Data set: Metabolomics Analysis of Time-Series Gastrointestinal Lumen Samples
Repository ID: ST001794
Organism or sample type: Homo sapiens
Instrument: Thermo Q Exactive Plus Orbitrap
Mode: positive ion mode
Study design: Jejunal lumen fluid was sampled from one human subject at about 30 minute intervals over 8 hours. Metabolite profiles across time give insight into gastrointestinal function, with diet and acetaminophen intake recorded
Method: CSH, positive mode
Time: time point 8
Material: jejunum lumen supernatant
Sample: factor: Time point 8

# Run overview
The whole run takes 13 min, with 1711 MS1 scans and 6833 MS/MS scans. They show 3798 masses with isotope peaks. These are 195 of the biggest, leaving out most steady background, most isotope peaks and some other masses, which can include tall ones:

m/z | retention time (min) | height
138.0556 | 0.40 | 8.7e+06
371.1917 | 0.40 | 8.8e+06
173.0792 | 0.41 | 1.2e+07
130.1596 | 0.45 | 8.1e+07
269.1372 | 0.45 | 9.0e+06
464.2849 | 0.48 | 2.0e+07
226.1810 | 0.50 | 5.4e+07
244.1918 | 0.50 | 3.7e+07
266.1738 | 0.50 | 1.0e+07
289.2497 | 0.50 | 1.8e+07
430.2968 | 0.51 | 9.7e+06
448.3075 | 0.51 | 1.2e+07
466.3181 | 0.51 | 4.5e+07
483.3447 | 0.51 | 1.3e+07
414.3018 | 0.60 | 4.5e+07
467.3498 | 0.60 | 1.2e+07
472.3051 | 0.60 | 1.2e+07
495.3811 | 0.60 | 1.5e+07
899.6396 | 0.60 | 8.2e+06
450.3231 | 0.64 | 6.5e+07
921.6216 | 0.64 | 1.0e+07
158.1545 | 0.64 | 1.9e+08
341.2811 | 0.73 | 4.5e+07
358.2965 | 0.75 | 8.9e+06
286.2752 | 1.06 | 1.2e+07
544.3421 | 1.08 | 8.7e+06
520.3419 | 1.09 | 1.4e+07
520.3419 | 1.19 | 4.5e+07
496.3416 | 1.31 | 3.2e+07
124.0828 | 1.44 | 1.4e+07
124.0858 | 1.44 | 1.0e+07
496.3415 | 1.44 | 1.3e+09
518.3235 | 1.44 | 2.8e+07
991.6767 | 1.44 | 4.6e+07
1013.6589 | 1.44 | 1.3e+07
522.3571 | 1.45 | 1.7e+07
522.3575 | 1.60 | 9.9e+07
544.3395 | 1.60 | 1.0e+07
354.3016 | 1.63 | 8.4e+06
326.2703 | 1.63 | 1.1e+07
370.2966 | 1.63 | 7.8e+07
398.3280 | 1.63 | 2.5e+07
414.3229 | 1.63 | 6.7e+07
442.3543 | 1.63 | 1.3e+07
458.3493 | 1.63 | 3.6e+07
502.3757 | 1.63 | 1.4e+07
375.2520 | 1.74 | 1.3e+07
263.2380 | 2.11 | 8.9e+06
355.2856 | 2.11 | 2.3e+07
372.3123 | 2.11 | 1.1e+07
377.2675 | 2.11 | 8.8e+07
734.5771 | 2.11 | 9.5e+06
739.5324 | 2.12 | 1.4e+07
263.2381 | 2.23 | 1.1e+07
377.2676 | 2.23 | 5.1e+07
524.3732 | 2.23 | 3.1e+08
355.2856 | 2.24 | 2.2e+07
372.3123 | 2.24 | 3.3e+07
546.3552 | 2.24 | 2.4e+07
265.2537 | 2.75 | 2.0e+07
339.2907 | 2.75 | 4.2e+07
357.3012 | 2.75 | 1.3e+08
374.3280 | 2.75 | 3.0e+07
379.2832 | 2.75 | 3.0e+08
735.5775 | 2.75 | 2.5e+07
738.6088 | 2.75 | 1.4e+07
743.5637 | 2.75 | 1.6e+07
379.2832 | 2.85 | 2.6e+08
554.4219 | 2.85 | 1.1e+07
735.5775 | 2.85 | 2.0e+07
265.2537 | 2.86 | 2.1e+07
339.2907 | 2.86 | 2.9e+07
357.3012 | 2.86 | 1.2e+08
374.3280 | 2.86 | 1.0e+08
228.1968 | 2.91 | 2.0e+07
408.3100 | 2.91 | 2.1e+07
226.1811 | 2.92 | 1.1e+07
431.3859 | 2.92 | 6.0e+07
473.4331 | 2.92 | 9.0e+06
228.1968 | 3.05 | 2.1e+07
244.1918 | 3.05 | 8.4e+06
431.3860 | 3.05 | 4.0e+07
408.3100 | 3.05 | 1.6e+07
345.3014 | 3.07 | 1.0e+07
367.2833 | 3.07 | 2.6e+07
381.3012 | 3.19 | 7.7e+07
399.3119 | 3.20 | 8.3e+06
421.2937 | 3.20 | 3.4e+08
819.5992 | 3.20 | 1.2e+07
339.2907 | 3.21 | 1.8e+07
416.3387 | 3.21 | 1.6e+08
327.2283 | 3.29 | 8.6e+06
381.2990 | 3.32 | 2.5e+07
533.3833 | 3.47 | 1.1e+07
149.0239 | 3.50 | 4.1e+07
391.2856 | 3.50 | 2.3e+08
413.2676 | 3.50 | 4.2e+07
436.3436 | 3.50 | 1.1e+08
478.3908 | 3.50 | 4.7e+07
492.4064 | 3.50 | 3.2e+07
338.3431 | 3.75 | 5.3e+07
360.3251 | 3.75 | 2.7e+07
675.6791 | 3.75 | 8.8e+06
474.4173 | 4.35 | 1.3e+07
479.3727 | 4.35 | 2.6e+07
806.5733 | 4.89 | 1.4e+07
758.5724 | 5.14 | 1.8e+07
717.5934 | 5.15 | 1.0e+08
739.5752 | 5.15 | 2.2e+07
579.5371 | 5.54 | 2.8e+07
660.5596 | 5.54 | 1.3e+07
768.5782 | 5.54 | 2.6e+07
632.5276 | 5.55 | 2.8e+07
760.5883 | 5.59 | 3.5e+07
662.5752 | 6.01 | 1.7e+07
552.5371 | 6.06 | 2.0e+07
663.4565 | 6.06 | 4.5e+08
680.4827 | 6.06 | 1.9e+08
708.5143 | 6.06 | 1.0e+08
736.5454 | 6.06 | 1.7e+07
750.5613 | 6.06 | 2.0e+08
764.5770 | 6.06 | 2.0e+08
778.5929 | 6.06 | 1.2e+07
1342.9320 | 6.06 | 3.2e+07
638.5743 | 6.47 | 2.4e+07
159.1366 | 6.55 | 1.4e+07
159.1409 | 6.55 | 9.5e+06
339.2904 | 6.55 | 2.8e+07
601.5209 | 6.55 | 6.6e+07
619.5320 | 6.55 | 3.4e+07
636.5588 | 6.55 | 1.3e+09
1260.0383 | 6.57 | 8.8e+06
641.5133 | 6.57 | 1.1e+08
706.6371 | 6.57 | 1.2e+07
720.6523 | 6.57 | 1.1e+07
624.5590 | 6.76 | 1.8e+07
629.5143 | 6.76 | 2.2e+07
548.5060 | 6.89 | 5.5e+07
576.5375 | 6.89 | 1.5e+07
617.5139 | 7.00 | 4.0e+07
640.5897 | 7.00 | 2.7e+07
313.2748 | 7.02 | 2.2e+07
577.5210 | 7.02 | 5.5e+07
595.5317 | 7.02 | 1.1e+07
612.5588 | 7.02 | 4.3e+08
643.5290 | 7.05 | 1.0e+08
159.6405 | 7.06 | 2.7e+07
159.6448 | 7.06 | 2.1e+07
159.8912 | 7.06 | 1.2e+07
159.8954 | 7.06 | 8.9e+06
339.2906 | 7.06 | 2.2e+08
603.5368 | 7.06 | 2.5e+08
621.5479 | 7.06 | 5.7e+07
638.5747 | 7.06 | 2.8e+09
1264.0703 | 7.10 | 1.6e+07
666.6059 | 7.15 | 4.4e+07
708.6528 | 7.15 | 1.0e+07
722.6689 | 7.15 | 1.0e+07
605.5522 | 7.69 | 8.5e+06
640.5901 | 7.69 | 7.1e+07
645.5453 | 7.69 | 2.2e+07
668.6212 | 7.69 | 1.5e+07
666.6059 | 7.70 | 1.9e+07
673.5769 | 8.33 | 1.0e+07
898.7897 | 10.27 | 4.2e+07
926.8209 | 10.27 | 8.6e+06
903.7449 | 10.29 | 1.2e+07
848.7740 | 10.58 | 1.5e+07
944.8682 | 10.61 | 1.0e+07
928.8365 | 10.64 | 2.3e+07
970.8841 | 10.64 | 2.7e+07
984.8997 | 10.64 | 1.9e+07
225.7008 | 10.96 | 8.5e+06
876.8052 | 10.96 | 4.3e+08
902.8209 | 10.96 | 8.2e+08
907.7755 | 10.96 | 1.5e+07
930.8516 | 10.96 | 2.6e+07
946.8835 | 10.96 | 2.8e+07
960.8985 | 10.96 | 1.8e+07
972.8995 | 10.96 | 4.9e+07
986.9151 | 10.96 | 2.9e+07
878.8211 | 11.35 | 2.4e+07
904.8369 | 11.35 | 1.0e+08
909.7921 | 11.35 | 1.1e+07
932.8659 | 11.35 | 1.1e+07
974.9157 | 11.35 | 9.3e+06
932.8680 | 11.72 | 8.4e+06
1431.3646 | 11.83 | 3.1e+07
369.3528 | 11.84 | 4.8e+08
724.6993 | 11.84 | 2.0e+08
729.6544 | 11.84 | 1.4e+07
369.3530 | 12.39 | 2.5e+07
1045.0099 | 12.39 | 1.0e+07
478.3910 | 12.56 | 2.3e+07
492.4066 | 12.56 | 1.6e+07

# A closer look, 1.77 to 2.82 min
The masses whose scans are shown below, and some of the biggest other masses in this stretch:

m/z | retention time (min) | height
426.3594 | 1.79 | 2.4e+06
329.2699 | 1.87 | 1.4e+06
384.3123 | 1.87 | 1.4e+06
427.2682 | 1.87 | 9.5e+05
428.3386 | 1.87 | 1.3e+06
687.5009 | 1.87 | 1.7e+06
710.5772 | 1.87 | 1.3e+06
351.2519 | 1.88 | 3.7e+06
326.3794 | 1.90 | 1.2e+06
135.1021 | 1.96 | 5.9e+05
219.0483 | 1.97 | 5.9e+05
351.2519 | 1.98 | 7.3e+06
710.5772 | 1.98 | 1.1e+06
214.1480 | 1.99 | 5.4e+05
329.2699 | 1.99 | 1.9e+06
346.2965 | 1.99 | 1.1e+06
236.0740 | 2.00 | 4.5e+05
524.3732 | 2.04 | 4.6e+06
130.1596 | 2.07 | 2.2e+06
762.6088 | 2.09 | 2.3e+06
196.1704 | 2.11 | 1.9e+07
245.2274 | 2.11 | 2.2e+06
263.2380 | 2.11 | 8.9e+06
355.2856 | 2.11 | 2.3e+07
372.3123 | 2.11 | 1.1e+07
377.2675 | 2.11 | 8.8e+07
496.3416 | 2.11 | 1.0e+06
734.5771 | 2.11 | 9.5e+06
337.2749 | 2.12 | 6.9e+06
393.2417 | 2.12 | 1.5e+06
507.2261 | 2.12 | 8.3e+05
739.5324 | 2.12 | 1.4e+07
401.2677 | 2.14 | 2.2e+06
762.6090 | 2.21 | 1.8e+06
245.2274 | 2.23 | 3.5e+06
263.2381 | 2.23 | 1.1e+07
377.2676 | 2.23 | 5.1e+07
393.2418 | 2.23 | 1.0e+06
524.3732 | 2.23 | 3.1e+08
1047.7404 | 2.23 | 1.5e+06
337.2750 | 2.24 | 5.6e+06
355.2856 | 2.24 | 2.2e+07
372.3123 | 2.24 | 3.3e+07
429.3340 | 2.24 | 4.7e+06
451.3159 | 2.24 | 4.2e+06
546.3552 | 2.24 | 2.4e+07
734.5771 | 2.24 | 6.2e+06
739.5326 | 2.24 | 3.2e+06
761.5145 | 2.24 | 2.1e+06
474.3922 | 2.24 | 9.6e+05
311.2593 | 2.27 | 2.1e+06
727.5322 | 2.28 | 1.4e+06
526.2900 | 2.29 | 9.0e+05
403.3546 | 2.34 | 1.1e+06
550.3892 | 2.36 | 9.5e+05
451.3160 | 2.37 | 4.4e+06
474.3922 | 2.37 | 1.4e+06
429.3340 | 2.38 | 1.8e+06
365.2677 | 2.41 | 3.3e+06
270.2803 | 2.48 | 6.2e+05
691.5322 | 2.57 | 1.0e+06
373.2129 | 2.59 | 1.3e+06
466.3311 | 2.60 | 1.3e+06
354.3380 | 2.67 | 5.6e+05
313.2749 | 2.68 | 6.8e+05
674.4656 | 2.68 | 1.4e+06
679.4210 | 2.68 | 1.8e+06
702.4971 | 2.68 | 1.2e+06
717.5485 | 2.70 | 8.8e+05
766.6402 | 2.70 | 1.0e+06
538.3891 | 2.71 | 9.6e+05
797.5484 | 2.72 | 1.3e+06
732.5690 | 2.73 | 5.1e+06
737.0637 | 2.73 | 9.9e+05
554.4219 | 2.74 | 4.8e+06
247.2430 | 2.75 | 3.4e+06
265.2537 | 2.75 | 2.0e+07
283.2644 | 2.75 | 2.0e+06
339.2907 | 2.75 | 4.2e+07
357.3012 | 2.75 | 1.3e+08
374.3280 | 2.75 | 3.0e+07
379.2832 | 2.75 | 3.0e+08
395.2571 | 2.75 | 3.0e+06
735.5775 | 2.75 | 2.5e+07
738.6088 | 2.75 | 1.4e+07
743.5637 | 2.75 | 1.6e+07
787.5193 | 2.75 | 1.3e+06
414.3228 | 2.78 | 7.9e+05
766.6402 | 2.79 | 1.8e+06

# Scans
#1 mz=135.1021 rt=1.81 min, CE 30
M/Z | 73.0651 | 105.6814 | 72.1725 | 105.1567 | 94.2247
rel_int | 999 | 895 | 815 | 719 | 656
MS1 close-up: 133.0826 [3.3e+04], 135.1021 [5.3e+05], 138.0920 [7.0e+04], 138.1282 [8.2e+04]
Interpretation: Ion formula C6H15O3+; adduct and structure open. A better scan would help confirm this. Much of the strong signal is not assigned to this ion.

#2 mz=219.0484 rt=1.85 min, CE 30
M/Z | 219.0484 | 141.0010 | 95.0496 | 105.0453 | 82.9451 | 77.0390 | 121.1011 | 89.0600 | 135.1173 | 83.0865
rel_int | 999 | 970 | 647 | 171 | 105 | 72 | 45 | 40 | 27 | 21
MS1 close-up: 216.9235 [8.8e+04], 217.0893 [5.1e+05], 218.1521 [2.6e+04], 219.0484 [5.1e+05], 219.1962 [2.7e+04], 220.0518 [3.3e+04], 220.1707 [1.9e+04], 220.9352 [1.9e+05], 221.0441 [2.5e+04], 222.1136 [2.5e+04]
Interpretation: Ion formula C12H11O2S+; adduct and structure open. Likely class: Benzene and substituted derivatives.
Peak assignments: 77.0390 C6H5+; 95.0496 C6H7O+; 141.0010 C6H5O2S+ (loss of C6H6); 219.0484 precursor

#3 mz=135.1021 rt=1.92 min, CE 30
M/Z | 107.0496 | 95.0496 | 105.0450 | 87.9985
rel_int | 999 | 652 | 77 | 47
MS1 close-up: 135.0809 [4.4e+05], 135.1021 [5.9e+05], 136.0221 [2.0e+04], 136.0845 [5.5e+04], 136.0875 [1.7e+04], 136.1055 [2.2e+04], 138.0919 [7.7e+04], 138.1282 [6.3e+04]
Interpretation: Ion formula C6H15O3+; adduct and structure open. A better scan would help confirm this. Much of the strong signal is not assigned to this ion.

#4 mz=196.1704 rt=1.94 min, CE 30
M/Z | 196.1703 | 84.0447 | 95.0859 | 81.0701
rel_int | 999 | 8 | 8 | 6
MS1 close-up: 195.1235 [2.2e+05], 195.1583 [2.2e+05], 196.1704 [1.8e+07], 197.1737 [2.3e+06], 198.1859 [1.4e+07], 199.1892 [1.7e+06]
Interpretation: Ion formula C12H22NO+; adduct and structure open.
Peak assignments: 81.0701 C6H9+; 84.0447 C4H6NO+; 95.0859 C7H11+; 196.1703 precursor

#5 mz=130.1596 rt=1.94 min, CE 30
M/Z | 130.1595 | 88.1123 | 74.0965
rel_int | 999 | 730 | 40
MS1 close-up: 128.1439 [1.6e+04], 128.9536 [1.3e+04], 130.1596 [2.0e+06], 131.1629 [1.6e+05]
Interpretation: Ion formula C8H20N+; adduct and structure open. Likely class: Organonitrogen compounds.
Peak assignments: 74.0965 C4H12N+ (loss of C4H8); 88.1123 C5H14N+ (loss of C3H6); 130.1595 precursor

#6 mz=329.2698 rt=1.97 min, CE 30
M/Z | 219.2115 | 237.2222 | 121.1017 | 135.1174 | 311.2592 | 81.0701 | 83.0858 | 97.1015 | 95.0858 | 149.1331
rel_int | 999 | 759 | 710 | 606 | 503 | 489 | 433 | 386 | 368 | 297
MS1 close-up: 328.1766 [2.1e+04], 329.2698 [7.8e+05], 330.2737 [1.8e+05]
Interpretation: C19H37O4+; most likely C19H36O4 as [M+H]+. No structure assigned. Likely class: Glycerolipids.
Peak assignments: 81.0701 C6H9+; 83.0858 C6H11+; 95.0858 C7H11+; 97.1015 C7H13+; 121.1017 C9H13+; 135.1174 C10H15+; 149.1331 C11H17+; 219.2115 C16H27+; 237.2222 C16H29O+ (loss of C3H8O3); 311.2592 C19H35O3+ (loss of H2O)

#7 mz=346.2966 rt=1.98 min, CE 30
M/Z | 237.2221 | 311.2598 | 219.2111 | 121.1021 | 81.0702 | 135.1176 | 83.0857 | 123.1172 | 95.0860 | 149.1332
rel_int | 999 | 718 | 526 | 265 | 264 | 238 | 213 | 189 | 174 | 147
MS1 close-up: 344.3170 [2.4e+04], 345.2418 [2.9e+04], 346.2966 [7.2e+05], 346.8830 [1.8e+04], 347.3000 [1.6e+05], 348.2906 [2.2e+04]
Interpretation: Appears at about the same time as scan 6, and together they fit one molecule, C19H36O4, as [M+H]+ there and [M+NH4]+ here. The ion is then C19H40NO4+.
Peak assignments: 81.0702 C6H9+; 83.0857 C6H11+; 95.0860 C7H11+; 121.1021 C9H13+; 123.1172 C9H15+; 135.1176 C10H15+; 149.1332 C11H17+; 219.2111 C16H27+; 237.2221 C16H29O+; 311.2598 C19H35O3+ (loss of H2O + NH3)

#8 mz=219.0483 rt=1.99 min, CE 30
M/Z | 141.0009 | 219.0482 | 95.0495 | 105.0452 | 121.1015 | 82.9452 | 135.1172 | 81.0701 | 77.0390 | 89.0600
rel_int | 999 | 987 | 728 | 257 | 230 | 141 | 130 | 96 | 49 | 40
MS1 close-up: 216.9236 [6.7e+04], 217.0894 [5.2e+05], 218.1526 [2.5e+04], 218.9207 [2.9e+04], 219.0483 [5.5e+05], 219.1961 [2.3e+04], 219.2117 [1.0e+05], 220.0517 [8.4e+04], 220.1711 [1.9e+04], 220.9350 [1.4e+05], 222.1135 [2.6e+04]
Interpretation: Likely Diphenylsulfone, O=S(=O)(c1ccccc1)c1ccccc1 (C12H10O2S, [M+H]+). Likely class: Benzene and substituted derivatives.
Possible structures for C12H10O2S [M+H]+ (probability): 0.86 Diphenylsulfone, O=S(=O)(c1ccccc1)c1ccccc1; 0.14 not listed
Peak assignments: 77.0390 C6H5+ phenyl; 95.0495 C6H7O+; 141.0009 C6H5O2S+ (*S(=O)(=O)c1ccccc1); 219.0482 precursor

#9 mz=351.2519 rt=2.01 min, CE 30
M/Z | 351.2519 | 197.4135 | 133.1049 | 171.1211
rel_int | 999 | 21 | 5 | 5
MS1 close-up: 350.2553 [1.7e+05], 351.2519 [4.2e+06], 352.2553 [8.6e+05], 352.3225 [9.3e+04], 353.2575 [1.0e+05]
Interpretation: Comes out with scan 6, and the two masses fit one molecule, C19H36O4, as [M+H]+ there and [M+Na]+ here. The ion is then C19H36NaO4+.

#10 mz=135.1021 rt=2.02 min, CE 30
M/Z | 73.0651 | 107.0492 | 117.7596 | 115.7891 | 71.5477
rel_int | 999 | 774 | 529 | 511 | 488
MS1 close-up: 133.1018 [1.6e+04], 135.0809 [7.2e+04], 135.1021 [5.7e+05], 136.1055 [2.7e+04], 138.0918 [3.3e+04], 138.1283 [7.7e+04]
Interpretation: Ion formula C6H15O3+; adduct and structure open. A better scan would help confirm this. Much of the strong signal is not assigned to this ion.

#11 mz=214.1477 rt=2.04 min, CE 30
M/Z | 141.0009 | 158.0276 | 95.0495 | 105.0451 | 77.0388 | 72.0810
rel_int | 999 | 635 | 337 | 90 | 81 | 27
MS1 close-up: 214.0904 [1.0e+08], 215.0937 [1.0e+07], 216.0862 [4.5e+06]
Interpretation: Unassigned. The spectrum may be mixed.

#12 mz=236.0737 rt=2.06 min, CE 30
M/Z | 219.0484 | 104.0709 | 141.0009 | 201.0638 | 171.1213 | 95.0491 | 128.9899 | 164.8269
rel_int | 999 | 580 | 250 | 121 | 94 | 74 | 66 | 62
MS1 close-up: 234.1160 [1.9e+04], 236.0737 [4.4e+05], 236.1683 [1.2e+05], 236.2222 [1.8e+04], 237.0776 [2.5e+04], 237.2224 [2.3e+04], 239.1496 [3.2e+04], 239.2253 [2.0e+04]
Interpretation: Small ions: 104.0709 C4H10NO2+, 95.0491 C6H7O+.

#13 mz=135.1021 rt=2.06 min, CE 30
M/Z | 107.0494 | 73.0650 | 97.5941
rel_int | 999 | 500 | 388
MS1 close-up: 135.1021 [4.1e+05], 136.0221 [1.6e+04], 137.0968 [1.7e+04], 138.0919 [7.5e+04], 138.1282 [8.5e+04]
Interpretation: Ion formula C6H15O3+; adduct and structure open. A better scan would help confirm this. Much of the strong signal is not assigned to this ion.

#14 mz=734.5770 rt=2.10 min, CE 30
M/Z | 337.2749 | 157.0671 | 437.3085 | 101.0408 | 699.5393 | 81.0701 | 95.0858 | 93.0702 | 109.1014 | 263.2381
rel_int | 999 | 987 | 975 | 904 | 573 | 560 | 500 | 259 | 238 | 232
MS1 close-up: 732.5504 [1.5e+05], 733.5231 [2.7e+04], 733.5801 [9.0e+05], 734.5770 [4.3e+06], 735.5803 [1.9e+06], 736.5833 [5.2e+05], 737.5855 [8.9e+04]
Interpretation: Neutral losses: H2O + NH3 to 699.5393. Small ions: 109.1014 C8H13+, 95.0858 C7H11+, 93.0702 C7H9+, 81.0701 C6H9+.

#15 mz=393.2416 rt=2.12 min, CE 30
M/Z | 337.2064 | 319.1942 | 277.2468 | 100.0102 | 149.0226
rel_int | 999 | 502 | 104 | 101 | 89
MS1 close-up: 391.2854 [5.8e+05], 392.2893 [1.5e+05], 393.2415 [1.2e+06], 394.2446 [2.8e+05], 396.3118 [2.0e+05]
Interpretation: Ion formula C21H38KO4+; adduct and structure open. This ion alone may not settle the call. Much of the strong signal is not assigned to this ion.

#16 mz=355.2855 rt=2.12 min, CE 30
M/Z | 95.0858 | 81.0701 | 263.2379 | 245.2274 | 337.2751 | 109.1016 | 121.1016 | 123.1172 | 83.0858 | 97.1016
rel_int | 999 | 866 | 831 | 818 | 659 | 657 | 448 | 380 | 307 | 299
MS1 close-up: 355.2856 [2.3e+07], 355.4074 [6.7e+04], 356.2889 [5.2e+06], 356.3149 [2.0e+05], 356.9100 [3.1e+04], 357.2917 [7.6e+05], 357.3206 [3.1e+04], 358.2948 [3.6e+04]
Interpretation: Appears at about the same time as scan 15, and together they fit one molecule, C21H38O4, as [M+K]+ there and [M+H]+ here. The ion is then C21H39O4+.
Peak assignments: 81.0701 C6H9+; 83.0858 C6H11+; 95.0858 C7H11+; 97.1016 C7H13+; 109.1016 C8H13+; 121.1016 C9H13+; 123.1172 C9H15+; 245.2274 C18H29+; 263.2379 C18H31O+ (loss of C3H8O3); 337.2751 C21H37O3+ (loss of H2O)

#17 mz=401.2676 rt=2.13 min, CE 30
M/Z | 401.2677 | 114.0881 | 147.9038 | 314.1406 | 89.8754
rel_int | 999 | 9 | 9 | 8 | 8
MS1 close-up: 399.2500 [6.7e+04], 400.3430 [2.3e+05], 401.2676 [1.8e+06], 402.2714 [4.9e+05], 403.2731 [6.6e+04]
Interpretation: Ion formula C23H38NaO4+; adduct and structure open. This ion alone may not settle the call.

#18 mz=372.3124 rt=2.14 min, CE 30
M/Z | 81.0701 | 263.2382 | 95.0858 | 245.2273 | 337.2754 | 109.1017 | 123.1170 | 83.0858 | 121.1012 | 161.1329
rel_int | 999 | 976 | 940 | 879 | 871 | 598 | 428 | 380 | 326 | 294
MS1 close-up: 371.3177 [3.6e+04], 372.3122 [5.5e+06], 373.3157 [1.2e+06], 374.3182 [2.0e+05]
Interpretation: Appears at about the same time as scan 16, and together they fit one molecule, C21H38O4, as [M+H]+ there and [M+NH4]+ here. C21H38O4, seen as [M+NH4]+: MG 18:2. Class: monoacylglycerol.
Peak assignments: 81.0701 C6H9+; 83.0858 C6H11+; 95.0858 C7H11+; 109.1017 C8H13+; 121.1012 C9H13+; 123.1170 C9H15+; 161.1329 C12H17+; 245.2273 C18H29+; 263.2382 C18H31O+; 337.2754 C21H37O3+ (loss of H2O + NH3)

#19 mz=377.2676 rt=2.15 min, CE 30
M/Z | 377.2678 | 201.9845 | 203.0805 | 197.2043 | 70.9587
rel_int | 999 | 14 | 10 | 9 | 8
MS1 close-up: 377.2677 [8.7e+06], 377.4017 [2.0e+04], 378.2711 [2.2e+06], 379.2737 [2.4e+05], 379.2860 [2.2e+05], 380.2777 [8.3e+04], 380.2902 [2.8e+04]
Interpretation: Elutes with scan 18, and the two masses fit one molecule, C21H38O4, as [M+NH4]+ there and [M+Na]+ here. The ion is then C21H38NaO4+.

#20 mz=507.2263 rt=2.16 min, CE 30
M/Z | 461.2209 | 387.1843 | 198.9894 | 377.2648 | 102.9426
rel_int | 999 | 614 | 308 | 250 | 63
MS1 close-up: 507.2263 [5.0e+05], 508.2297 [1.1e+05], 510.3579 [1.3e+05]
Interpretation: Neutral losses: CH2O2 to 461.2209.

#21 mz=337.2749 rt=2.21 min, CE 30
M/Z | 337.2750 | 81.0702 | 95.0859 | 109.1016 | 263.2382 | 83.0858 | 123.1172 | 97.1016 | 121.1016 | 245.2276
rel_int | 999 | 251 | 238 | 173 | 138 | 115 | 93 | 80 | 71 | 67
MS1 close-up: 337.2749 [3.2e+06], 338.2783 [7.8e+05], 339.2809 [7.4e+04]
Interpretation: Ion formula C21H37O3+; adduct and structure open.
Peak assignments: 81.0702 C6H9+; 83.0858 C6H11+; 95.0859 C7H11+; 97.1016 C7H13+; 109.1016 C8H13+; 121.1016 C9H13+; 123.1172 C9H15+; 245.2276 C18H29+ (loss of C3H8O3); 263.2382 C18H31O+ (loss of C3H6O2); 337.2750 precursor

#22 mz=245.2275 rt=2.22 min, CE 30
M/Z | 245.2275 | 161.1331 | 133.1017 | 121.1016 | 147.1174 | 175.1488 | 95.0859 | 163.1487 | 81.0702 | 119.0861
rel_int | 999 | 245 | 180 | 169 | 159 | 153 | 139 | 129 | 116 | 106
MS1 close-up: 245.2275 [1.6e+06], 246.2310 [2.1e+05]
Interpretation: Comes out with scan 21, which has this ion among its fragments, so it may be a piece formed before the scan. Going by this scan only: Ion formula C18H29+; adduct and structure open.
Peak assignments: 81.0702 C6H9+; 95.0859 C7H11+; 119.0861 C9H11+; 121.1016 C9H13+; 133.1017 C10H13+; 147.1174 C11H15+ (loss of C7H14); 161.1331 C12H17+ (loss of C6H12); 163.1487 C12H19+ (loss of C6H10); 175.1488 C13H19+ (loss of C5H10); 245.2275 precursor

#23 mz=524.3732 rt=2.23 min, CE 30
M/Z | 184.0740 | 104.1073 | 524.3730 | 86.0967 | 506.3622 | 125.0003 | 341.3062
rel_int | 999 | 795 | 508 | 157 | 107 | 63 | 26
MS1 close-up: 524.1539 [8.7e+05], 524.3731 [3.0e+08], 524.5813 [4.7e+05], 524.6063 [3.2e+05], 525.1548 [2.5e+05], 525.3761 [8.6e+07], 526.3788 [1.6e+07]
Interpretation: Fragments are those of a lysophosphatidylcholine. Mass fits LPC 18:0, C26H54NO7P, as [M+H]+. Branching and the place of the chain on the backbone are not determined.
Peak assignments: 86.0967 C5H12N+; 104.1073 C5H14NO+; 125.0003 C2H6O4P+; 184.0740 C5H15NO4P+; 506.3622 C26H53NO6P+ (loss of H2O); 524.3730 precursor

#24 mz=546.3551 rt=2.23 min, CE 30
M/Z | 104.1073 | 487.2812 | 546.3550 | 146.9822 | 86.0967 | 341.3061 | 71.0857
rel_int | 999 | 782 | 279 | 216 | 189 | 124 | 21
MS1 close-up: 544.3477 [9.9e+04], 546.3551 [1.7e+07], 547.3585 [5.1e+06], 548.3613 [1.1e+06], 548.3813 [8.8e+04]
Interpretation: Comes out with scan 23, and the two masses fit one molecule, C26H54NO7P, as [M+H]+ there and [M+Na]+ here. C26H54NO7P, seen as [M+Na]+: LPC 18:0. Class: lysophosphatidylcholine.
Peak assignments: 86.0967 C5H12N+; 104.1073 C5H14NO+; 146.9822 C2H5NaO4P+; 341.3061 C21H41O3+; 487.2812 C23H45NaO7P+ (loss of C3H9N); 546.3550 precursor

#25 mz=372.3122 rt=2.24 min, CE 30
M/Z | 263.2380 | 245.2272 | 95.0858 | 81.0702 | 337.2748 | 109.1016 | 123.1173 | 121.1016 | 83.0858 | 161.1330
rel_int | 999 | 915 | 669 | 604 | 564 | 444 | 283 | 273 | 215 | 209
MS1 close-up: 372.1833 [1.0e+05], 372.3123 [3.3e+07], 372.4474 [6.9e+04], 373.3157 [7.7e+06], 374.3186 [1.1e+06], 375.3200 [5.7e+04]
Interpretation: C21H38O4, seen as [M+NH4]+: MG 18:2. Double-bond position and branching are not determined. Compound class: monoacylglycerol.
Peak assignments: 81.0702 C6H9+; 83.0858 C6H11+; 95.0858 C7H11+; 109.1016 C8H13+; 121.1016 C9H13+; 123.1173 C9H15+; 161.1330 C12H17+; 245.2272 C18H29+; 263.2380 C18H31O+; 337.2748 C21H37O3+ (loss of H2O + NH3)

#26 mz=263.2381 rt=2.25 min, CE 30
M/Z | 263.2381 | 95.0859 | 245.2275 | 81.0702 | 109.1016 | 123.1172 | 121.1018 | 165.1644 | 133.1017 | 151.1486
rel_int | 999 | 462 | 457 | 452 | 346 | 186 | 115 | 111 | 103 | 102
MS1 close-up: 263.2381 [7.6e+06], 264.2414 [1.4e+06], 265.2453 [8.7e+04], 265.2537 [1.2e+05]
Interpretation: Comes out with scan 25, which has this ion among its fragments, so it may be a piece broken off in the ion source. From this scan alone: Ion formula C18H31O+; adduct and structure open. Likely class: Fatty Acyls.
Peak assignments: 81.0702 C6H9+; 95.0859 C7H11+; 109.1016 C8H13+; 121.1018 C9H13+; 123.1172 C9H15+; 133.1017 C10H13+; 151.1486 C11H19+; 165.1644 C12H21+ (loss of C6H10O); 245.2275 C18H29+ (loss of H2O); 263.2381 precursor

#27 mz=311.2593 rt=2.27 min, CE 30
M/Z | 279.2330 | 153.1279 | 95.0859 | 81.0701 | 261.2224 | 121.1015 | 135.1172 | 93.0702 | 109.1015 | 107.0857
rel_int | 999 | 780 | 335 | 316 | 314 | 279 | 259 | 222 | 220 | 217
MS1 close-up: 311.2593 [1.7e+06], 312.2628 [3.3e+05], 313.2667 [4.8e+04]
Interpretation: Likely the lipid FA 18:2;O methyl ester (C19H34O3, [M+H]+).
Peak assignments: 81.0701 C6H9+; 93.0702 C7H9+; 95.0859 C7H11+; 107.0857 C8H11+; 109.1015 C8H13+; 121.1015 C9H13+; 135.1172 C10H15+; 153.1279 C10H17O+; 261.2224 C18H29O+; 279.2330 C18H31O2+ (loss of CH4O)

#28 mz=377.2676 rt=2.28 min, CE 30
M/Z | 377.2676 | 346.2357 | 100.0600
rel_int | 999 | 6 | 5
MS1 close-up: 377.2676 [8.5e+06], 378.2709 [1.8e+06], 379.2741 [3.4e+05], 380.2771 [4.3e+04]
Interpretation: Comes out with scan 25, and together they fit one molecule, C21H38O4, as [M+NH4]+ there and [M+Na]+ here. That would make the ion C21H38NaO4+.

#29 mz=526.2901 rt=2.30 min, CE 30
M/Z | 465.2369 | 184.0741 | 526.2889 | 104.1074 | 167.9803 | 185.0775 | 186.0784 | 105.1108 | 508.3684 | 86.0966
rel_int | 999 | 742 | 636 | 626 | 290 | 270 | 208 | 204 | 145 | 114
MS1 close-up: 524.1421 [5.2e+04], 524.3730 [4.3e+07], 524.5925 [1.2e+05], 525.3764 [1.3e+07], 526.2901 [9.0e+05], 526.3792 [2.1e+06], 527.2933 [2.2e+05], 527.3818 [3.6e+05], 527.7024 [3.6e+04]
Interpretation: Small ions: 104.1074 C5H14NO+, 86.0966 C5H12N+. The spectrum may be mixed.

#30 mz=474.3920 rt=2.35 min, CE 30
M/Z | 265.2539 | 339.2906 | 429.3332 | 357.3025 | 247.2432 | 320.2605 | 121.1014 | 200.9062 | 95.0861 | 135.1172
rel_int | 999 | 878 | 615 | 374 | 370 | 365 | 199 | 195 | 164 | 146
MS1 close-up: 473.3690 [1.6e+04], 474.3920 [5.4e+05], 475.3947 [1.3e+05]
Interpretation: Neutral losses: C2H7N to 429.3332. Formula candidates: C25H52N3O5+ 0.77. Top candidate: [M+H]+ of C25H51N3O5. Under C25H52N3O5+: fragment formulas: 429.3332 C23H45N2O5+, 339.2906 C21H39O3+, 265.2539 C18H33O+, 247.2432 C18H31+, 135.1172 C10H15+, 121.1014 C9H13+, 95.0861 C7H11+.

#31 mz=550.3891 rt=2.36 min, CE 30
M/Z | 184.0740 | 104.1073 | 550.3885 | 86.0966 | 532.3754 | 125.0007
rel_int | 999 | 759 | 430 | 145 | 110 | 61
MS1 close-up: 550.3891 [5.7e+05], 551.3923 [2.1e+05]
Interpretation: lysophosphatidylcholine; LPC 20:1; C28H56NO7P; [M+H]+.
Peak assignments: 86.0966 C5H12N+; 104.1073 C5H14NO+; 125.0007 C2H6O4P+; 184.0740 C5H15NO4P+; 550.3885 precursor

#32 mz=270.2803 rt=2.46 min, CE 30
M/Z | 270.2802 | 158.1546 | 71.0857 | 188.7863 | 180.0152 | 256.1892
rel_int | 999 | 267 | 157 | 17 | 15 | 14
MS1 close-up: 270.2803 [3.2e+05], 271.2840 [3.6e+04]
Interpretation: C17H36NO+; most likely C17H35NO as [M+H]+. No structure assigned.
Peak assignments: 71.0857 C5H11+; 158.1546 C9H20NO+; 270.2802 precursor

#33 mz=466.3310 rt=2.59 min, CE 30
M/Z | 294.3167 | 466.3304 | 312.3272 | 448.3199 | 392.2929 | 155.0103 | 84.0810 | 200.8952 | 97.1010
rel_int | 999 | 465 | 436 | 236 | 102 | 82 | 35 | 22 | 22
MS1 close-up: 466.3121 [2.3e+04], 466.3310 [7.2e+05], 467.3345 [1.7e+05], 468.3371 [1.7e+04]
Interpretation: C23H49NO6P+; most likely C23H48NO6P as [M+H]+. No structure assigned. Likely class: Glycerophospholipids.
Peak assignments: 155.0103 C3H8O5P+; 294.3167 C20H40N+; 312.3272 C20H42NO+; 392.2929 C20H43NO4P+ (loss of C3H6O2); 448.3199 C23H47NO5P+ (loss of H2O); 466.3304 precursor

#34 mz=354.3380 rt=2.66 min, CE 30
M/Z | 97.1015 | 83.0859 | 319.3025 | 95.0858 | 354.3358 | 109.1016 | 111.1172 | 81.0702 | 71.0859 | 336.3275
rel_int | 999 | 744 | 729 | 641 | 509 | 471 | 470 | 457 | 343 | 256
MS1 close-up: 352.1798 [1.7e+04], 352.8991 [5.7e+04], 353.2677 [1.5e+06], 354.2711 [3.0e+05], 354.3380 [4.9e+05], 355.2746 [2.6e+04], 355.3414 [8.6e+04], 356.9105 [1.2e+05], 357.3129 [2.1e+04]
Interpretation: Ion formula C22H44NO2+; adduct and structure open.
Peak assignments: 71.0859 C5H11+; 81.0702 C6H9+; 83.0859 C6H11+; 95.0858 C7H11+; 97.1015 C7H13+; 109.1016 C8H13+; 111.1172 C8H15+; 336.3275 C22H42NO+ (loss of H2O); 354.3358 precursor

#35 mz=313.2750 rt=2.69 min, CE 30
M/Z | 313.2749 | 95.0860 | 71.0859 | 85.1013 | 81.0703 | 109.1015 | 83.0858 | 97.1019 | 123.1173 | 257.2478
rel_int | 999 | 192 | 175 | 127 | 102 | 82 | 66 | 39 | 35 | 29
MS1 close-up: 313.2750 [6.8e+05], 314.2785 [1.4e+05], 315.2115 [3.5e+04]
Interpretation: Ion formula C19H37O3+; adduct and structure open. Likely class: Glycerolipids.
Peak assignments: 71.0859 C5H11+; 81.0703 C6H9+; 83.0858 C6H11+; 85.1013 C6H13+; 95.0860 C7H11+; 97.1019 C7H13+; 109.1015 C8H13+; 123.1173 C9H15+; 257.2478 C16H33O2+ (loss of C3H4O); 313.2749 precursor

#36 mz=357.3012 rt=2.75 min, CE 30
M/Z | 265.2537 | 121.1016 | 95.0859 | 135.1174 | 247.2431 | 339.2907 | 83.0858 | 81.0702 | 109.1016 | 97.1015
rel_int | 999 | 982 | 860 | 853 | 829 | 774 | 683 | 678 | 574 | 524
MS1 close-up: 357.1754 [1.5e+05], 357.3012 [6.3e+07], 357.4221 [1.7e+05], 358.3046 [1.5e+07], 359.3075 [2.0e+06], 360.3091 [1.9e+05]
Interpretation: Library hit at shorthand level: MG 18:1 | C21H40O4 | [M+H]+. Compound class: monoacylglycerol.
Peak assignments: 81.0702 C6H9+; 83.0858 C6H11+; 95.0859 C7H11+; 97.1015 C7H13+; 109.1016 C8H13+; 121.1016 C9H13+; 135.1174 C10H15+; 247.2431 C18H31+; 265.2537 C18H33O+ (loss of C3H8O3); 339.2907 C21H39O3+ (loss of H2O)

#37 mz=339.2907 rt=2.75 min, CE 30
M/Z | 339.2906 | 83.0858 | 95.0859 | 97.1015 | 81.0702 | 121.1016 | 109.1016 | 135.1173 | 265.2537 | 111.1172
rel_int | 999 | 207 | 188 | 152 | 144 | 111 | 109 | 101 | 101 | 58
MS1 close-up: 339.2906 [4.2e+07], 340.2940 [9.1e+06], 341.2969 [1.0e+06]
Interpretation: Elutes with scan 36, and together they fit one molecule, C21H40O4, as [M+H]+ there and [M+H-H2O]+ here. The ion is then C21H39O3+.
Peak assignments: 81.0702 C6H9+; 83.0858 C6H11+; 95.0859 C7H11+; 97.1015 C7H13+; 109.1016 C8H13+; 111.1172 C8H15+; 121.1016 C9H13+; 135.1173 C10H15+; 265.2537 C18H33O+ (loss of C3H6O2); 339.2906 precursor

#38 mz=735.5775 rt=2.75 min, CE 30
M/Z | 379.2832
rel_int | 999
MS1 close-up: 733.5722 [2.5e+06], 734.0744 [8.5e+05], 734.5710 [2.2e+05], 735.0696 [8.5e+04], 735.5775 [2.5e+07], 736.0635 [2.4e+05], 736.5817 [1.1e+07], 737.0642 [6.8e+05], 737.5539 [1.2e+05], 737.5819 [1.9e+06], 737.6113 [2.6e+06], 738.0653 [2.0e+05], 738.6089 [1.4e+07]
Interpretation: Comes out with scan 36, and the two masses fit one molecule, C21H40O4, as [M+H]+ there and [2M+Na]+ here. [2M+Na]+ of MG 18:1, C21H40O4. This ion alone may not settle the call.
Peak assignments: 379.2832 C21H40NaO4+

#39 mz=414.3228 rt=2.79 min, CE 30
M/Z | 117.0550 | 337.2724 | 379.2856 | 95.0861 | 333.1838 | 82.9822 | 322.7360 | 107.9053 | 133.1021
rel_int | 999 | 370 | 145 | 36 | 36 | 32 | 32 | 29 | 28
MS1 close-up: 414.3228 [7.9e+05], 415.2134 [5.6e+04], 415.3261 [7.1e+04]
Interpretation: Best ion formula, uncertain: C23H44NO5+.
Peak assignments: 117.0550 C5H9O3+; 379.2856 C23H39O4+ (loss of H2O + NH3)

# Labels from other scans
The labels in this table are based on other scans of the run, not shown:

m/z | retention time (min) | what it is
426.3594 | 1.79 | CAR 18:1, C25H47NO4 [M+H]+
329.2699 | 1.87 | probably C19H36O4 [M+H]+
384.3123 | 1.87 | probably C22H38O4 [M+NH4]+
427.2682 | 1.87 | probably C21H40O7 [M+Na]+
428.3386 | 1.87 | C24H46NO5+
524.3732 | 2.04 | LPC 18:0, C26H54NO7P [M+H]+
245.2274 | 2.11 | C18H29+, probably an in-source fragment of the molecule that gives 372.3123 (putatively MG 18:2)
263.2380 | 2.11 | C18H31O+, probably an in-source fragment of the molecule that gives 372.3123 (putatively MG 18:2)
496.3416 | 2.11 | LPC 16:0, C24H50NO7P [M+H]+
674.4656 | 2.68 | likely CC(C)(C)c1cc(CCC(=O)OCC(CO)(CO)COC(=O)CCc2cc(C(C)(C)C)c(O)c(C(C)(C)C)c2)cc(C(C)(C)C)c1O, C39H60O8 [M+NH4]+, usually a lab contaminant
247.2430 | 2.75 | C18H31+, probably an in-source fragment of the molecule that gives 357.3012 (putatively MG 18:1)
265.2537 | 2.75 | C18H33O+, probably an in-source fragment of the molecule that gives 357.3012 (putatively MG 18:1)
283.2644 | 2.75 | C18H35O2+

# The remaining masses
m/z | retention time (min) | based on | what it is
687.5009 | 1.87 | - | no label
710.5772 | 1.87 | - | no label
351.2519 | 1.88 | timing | probably [M+Na]+ of the molecule that gives 329.2699 (C19H36O4)
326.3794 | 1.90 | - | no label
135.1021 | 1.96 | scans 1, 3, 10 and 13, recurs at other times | probably C6H15O3+ (the spectrum may be mixed) (perhaps background, or a peak's tail)
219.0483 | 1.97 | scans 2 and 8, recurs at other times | likely Diphenylsulfone, C12H10O2S [M+H]+, usually a lab contaminant (perhaps background, or a peak's tail)
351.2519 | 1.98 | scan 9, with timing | probably [M+Na]+ of the molecule that gives 329.2699 (C19H36O4)
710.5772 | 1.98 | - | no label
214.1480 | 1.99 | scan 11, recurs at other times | no label (perhaps background, or a peak's tail)
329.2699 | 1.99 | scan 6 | probably C19H36O4 [M+H]+
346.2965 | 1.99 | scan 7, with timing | probably [M+NH4]+ of the molecule that gives 329.2699 (C19H36O4)
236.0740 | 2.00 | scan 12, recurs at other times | no label (perhaps background, or a peak's tail)
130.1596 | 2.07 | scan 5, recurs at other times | C8H20N+ (perhaps background, or a peak's tail)
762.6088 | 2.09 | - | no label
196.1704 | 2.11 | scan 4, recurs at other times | C12H22NO+ (perhaps background, or a peak's tail)
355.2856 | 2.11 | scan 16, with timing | probably [M+H]+ of the molecule that gives 372.3123 (putatively MG 18:2)
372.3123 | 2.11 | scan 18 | putatively MG 18:2, C21H38O4 [M+NH4]+
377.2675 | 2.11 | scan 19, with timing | probably [M+Na]+ of the molecule that gives 372.3123 (putatively MG 18:2)
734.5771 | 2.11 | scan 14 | no label
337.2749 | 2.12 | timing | probably [M+H-H2O]+ of the molecule that gives 372.3123 (putatively MG 18:2)
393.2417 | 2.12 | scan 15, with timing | probably [M+K]+ of the molecule that gives 372.3123 (putatively MG 18:2)
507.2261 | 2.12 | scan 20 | no label
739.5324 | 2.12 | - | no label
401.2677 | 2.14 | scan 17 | probably C23H38NaO4+
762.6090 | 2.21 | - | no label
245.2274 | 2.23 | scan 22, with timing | C18H29+, probably an in-source fragment of the molecule that gives 372.3123 (putatively MG 18:2)
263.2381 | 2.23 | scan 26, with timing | C18H31O+, probably an in-source fragment of the molecule that gives 372.3123 (putatively MG 18:2)
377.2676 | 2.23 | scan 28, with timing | probably [M+Na]+ of the molecule that gives 372.3123 (putatively MG 18:2)
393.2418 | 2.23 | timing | probably [M+K]+ of the molecule that gives 372.3123 (putatively MG 18:2)
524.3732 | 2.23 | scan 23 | LPC 18:0, C26H54NO7P [M+H]+
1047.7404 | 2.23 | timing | probably [2M+H]+ of the molecule that gives 524.3732 (LPC 18:0)
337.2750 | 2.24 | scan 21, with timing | probably [M+H-H2O]+ of the molecule that gives 372.3123 (putatively MG 18:2)
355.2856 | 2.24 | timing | probably [M+H]+ of the molecule that gives 372.3123 (putatively MG 18:2)
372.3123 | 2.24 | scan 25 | putatively MG 18:2, C21H38O4 [M+NH4]+
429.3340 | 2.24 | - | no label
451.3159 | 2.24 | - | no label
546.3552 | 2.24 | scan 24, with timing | probably [M+Na]+ of the molecule that gives 524.3732 (LPC 18:0)
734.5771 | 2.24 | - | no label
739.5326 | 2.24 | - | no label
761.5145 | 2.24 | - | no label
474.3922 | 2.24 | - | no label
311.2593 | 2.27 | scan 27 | likely FA 18:2;O methyl ester, C19H34O3 [M+H]+
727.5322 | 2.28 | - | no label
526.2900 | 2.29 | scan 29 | no label
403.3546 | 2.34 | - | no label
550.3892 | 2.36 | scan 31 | LPC 20:1, C28H56NO7P [M+H]+
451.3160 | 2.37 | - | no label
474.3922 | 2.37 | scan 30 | no label
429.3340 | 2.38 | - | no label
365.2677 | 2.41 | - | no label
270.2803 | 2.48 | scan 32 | probably C17H35NO [M+H]+
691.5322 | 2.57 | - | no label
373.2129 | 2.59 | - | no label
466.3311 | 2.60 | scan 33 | probably C23H48NO6P [M+H]+
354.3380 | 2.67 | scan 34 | C22H44NO2+
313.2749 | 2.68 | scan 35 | C19H37O3+
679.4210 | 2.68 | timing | probably [M+Na]+ of the molecule that gives 674.4656 (C39H60O8), usually a lab contaminant
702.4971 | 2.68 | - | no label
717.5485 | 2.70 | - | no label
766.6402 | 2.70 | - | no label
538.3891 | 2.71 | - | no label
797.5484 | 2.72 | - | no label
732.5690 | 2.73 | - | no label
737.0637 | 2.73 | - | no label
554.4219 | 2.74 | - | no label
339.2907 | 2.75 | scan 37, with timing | probably [M+H-H2O]+ of the molecule that gives 357.3012 (putatively MG 18:1)
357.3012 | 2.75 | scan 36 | putatively MG 18:1, C21H40O4 [M+H]+
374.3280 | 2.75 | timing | probably [M+NH4]+ of the molecule that gives 357.3012 (putatively MG 18:1)
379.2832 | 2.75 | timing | probably [M+Na]+ of the molecule that gives 357.3012 (putatively MG 18:1)
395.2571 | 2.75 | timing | probably [M+K]+ of the molecule that gives 357.3012 (putatively MG 18:1)
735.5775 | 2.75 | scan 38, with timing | probably [2M+Na]+ of the molecule that gives 357.3012 (putatively MG 18:1)
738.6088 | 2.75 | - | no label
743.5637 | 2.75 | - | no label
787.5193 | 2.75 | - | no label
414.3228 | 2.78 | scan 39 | tentatively C23H44NO5+
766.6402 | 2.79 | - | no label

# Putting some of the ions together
- At 1.87 min, 2 masses probably come from one molecule, C19H36O4: 329.2699 [M+H]+ and 351.2519 [M+Na]+.
- At 1.99 min, 3 masses probably come from one molecule, C19H36O4: 329.2699 [M+H]+, 351.2519 [M+Na]+ and 346.2965 [M+NH4]+.
- At 2.11 min, 7 masses probably come from one molecule, putatively MG 18:2 (C21H38O4): 372.3123 [M+NH4]+, 355.2856 [M+H]+, 377.2675 [M+Na]+, 393.2417 [M+K]+, 337.2749 [M+H-H2O]+, 245.2274 fragment and 263.2380 fragment.
- At 2.23 min, 3 masses probably come from one molecule, LPC 18:0 (C26H54NO7P): 524.3732 [M+H]+, 546.3552 [M+Na]+ and 1047.7404 [2M+H]+.
- At 2.24 min, 7 masses probably come from one molecule, putatively MG 18:2 (C21H38O4): 372.3123 [M+NH4]+, 355.2856 [M+H]+, 377.2676 [M+Na]+, 393.2418 [M+K]+, 337.2750 [M+H-H2O]+, 245.2274 fragment and 263.2381 fragment.
- At 2.68 min, 2 masses probably come from one molecule, likely CC(C)(C)c1cc(CCC(=O)OCC(CO)(CO)COC(=O)CCc2cc(C(C)(C)C)c(O)c(C(C)(C)C)c2)cc(C(C)(C)C)c1O (C39H60O8), usually a lab contaminant: 674.4656 [M+NH4]+ and 679.4210 [M+Na]+.
- At 2.75 min, 8 masses probably come from one molecule, putatively MG 18:1 (C21H40O4): 357.3012 [M+H]+, 379.2832 [M+Na]+, 374.3280 [M+NH4]+, 395.2571 [M+K]+, 339.2907 [M+H-H2O]+, 735.5775 [2M+Na]+, 247.2430 fragment and 265.2537 fragment.